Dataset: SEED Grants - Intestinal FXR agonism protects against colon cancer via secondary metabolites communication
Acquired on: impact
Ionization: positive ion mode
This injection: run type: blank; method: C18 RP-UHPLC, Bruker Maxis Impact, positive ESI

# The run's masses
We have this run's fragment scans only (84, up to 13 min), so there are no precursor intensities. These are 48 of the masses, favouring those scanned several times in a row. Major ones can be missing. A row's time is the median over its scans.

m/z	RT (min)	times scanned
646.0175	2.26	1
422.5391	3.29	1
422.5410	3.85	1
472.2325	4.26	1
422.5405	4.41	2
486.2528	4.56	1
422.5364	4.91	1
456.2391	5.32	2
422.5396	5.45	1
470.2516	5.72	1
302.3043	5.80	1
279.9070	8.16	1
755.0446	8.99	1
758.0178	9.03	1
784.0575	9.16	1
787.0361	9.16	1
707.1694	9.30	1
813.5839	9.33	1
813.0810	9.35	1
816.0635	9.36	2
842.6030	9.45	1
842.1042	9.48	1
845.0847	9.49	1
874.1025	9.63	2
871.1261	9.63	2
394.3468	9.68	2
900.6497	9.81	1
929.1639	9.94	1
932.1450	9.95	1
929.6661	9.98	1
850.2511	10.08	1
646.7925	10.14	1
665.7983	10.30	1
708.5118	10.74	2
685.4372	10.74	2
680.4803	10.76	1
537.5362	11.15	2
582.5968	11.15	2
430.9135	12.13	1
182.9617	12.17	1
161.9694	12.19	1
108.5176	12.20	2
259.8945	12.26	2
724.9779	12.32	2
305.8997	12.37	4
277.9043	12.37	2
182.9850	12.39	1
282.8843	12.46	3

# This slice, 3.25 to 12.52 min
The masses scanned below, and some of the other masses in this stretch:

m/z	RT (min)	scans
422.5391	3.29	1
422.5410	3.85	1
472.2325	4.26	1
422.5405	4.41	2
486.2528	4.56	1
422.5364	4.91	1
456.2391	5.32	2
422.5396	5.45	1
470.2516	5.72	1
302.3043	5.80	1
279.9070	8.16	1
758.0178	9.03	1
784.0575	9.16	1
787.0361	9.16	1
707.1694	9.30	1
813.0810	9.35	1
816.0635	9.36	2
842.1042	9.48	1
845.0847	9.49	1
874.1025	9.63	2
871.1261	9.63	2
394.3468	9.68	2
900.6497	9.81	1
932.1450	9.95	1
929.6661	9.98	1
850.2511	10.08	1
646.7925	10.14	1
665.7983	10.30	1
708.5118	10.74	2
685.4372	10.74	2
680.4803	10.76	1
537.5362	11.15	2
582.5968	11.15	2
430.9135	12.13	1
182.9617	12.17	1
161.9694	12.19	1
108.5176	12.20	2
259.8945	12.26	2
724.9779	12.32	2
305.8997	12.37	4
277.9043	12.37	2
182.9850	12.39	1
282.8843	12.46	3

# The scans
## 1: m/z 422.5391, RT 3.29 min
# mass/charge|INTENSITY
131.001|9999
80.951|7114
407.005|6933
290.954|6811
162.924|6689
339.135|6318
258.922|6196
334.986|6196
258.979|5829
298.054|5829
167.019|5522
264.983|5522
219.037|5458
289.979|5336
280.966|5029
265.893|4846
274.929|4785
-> Likely inorganic or metal-containing ion.

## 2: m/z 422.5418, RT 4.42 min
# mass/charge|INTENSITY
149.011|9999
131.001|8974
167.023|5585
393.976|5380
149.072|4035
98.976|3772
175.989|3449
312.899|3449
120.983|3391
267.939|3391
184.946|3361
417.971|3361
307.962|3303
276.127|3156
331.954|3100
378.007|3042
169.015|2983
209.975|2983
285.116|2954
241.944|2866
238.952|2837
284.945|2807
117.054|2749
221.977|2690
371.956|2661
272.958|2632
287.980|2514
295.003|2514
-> Likely inorganic or metal-containing ion.

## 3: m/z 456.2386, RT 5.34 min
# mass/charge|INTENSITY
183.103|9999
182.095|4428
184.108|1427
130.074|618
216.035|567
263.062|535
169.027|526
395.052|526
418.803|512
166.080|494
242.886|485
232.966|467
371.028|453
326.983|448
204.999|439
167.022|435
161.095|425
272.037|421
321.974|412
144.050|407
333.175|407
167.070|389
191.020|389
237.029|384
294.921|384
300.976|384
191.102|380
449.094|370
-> Tentative composition C27H30N5O2+.

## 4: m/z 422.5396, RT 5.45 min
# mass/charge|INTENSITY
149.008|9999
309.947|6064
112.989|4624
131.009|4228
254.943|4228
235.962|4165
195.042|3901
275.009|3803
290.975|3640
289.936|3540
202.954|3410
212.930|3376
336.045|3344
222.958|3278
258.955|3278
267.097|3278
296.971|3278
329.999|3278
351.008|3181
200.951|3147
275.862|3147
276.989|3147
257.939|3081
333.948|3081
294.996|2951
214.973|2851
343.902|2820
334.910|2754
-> Likely inorganic or metal-containing ion.

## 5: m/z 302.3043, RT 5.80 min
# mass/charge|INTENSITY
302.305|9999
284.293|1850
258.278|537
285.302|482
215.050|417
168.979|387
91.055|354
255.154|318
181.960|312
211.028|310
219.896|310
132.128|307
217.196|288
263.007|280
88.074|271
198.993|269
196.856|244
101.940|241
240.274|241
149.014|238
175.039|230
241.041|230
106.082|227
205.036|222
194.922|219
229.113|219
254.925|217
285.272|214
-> The ion is C18H40NO2+.

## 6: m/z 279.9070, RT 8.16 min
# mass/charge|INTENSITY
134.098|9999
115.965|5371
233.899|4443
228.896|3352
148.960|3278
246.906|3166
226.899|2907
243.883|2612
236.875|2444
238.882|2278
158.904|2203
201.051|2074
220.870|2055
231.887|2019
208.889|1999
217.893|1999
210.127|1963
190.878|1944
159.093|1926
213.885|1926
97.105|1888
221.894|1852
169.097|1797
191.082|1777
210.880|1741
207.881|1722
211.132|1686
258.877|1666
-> Likely inorganic or metal-containing ion.

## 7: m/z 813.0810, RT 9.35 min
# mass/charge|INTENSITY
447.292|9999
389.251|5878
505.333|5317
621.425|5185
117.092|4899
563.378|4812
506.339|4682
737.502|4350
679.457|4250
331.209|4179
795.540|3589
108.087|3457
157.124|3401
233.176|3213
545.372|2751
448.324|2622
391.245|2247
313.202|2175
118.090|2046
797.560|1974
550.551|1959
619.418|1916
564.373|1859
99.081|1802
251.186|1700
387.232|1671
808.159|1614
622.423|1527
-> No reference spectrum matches. No confident formula.

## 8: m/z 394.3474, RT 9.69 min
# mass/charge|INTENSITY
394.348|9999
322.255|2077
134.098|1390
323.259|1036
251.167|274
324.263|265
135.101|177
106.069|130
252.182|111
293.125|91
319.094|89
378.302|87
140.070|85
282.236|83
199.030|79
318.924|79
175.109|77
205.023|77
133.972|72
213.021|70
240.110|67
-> The ion is C28H44N+. A better scan would help confirm this.

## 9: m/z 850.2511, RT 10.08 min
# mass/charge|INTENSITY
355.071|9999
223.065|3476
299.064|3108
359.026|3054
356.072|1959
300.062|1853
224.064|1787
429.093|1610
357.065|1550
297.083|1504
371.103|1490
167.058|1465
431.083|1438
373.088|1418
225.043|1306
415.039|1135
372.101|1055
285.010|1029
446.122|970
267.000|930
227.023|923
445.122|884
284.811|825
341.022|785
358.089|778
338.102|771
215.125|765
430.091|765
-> Likely siloxane background ion. A better scan would help confirm this.

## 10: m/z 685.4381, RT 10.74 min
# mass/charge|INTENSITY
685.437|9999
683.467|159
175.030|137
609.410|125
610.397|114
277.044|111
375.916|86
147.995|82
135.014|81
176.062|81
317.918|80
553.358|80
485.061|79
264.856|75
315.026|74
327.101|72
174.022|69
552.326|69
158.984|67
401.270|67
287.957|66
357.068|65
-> Tentative composition C42H63NaO4P+. A better scan would help confirm this.

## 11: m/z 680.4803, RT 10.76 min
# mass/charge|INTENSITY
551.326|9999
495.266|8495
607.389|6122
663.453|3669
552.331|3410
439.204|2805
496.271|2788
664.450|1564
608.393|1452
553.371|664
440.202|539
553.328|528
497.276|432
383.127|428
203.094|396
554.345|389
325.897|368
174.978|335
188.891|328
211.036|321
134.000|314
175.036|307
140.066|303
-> Likely Tris(2,4-di-tert-butylphenyl)phosphate, CC(C)(C)c1ccc(OP(=O)(Oc2ccc(C(C)(C)C)cc2C(C)(C)C)Oc2ccc(C(C)(C)C)cc2C(C)(C)C)c(C(C)(C)C)c1 (C42H63O4P, [M+NH4]+). Likely class: Organic phosphoric acids and derivatives.
Ranked candidates for C42H63O4P [M+NH4]+: Tris(2,4-di-tert-butylphenyl)phosphate, CC(C)(C)c1ccc(OP(=O)(Oc2ccc(C(C)(C)C)cc2C(C)(C)C)Oc2ccc(C(C)(C)C)cc2C(C)(C)C)c(C(C)(C)C)c1 (79%); other (21%)
Peak assignments: 439.204: C26H32O4P+; 495.266: C30H40O4P+ loss of C12H27N; 551.326: C34H48O4P+ loss of C8H19N; 607.389: C38H56O4P+ loss of C4H11N; 663.453: C42H64O4P+ loss of NH3; 664.450: C41H63NO4P+ loss of CH4

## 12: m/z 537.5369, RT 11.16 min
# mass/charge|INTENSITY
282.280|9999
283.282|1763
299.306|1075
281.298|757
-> Likely formula C34H68N2O2 ([M+H]+, ion C34H69N2O2+). A better scan would help confirm this.
Ranked candidates for C34H68N2O2 [M+H]+: N-[2-(hexadecanoylamino)ethyl]hexadecanamide, CCCCCCCCCCCCCCCC(=O)NCCNC(=O)CCCCCCCCCCCCCCC (45%); other (55%)
Peak assignments: 282.280: C18H36NO+; 299.306: C18H39N2O+

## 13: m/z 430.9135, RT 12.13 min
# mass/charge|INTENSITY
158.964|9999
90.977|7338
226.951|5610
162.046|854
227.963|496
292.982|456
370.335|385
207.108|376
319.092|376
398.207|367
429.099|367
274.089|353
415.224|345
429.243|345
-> Likely salt cluster ion.

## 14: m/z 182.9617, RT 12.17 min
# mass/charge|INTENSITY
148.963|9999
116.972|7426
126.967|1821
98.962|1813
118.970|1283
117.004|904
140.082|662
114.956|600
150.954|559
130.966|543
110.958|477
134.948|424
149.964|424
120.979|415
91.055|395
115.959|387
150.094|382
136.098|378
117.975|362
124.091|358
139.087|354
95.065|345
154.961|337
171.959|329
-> Likely inorganic or metal-containing ion.

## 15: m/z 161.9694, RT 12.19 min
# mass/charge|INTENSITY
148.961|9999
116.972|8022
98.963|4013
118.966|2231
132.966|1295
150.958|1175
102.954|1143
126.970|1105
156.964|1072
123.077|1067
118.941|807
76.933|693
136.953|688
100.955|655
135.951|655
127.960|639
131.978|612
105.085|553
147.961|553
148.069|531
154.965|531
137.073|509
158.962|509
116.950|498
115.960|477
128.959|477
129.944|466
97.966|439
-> Likely inorganic or metal-containing ion.

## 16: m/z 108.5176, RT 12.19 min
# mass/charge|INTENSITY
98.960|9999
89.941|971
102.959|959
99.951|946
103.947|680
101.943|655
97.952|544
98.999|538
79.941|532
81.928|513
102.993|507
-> Likely inorganic or metal-containing ion.

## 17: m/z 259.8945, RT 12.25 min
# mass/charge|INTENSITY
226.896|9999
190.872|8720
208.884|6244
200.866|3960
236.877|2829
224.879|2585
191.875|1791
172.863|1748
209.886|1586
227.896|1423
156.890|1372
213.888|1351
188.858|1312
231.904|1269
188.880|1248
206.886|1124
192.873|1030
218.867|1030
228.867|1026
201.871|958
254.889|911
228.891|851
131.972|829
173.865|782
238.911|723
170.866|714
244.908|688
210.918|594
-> Likely inorganic or metal-containing ion.

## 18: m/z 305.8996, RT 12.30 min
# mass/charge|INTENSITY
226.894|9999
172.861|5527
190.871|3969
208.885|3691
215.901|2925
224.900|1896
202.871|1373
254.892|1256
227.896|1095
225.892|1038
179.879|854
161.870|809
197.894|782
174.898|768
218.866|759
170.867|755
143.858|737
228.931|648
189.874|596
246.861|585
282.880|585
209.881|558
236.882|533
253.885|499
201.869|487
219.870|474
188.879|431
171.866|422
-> Likely inorganic or metal-containing ion.

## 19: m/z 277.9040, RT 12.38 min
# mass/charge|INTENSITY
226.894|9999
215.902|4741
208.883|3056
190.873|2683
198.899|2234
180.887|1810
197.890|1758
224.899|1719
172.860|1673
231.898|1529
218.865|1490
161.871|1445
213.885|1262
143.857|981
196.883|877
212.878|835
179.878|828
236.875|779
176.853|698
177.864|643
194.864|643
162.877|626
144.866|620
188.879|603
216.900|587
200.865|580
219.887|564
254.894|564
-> Likely inorganic or metal-containing ion.

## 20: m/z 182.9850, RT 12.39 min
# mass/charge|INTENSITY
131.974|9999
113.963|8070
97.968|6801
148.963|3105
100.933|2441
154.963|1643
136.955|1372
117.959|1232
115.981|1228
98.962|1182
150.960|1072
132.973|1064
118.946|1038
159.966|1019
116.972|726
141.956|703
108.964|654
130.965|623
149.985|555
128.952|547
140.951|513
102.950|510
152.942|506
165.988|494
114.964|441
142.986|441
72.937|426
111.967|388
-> Likely inorganic or metal-containing ion.

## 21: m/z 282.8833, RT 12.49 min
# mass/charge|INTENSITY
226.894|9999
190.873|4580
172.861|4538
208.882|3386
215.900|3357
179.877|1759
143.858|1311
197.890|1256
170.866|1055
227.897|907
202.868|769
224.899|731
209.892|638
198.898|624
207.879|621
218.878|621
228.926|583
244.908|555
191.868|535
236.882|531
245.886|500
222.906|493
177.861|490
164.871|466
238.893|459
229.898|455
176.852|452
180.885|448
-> Likely inorganic or metal-containing ion.

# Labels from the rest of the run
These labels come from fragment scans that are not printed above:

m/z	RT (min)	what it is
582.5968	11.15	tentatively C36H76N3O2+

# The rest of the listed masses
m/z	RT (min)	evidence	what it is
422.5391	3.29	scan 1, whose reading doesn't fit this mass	unknown
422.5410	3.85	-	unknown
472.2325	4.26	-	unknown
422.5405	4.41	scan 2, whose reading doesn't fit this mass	unknown
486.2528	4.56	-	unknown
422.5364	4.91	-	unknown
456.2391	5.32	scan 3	tentatively C27H30N5O2+
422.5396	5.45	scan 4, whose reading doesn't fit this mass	unknown
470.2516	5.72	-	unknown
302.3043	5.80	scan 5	probably C18H40NO2+
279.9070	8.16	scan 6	probably an inorganic or metal-containing ion
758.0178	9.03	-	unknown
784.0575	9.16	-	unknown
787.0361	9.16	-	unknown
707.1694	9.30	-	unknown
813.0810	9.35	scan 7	unknown
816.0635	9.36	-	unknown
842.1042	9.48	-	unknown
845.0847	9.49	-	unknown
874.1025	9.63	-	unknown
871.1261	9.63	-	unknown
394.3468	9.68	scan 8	probably C28H44N+
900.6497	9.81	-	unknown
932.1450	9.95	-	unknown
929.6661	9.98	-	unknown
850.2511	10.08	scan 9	probably a siloxane background ion
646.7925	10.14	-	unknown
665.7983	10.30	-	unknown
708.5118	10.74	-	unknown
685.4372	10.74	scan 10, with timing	probably [M+Na]+ of the molecule that gives 680.4803 (likely Tris(2,4-di-tert-butylphenyl)phosphate), usually a lab contaminant
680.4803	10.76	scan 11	likely Tris(2,4-di-tert-butylphenyl)phosphate, C42H63O4P [M+NH4]+, usually a lab contaminant
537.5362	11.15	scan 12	probably C34H68N2O2 [M+H]+
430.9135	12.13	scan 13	probably a salt cluster ion
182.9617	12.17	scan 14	probably an inorganic or metal-containing ion
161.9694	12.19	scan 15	probably an inorganic or metal-containing ion
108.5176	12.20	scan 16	probably an inorganic or metal-containing ion
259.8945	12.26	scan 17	probably an inorganic or metal-containing ion
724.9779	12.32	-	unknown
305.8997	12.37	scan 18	probably an inorganic or metal-containing ion
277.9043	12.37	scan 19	probably an inorganic or metal-containing ion
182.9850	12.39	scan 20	probably an inorganic or metal-containing ion
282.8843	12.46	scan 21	probably an inorganic or metal-containing ion

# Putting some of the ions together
- At 10.76 min, 2 masses probably come from one molecule, likely Tris(2,4-di-tert-butylphenyl)phosphate (C42H63O4P), usually a lab contaminant: 680.4803 [M+NH4]+ and 685.4372 [M+Na]+.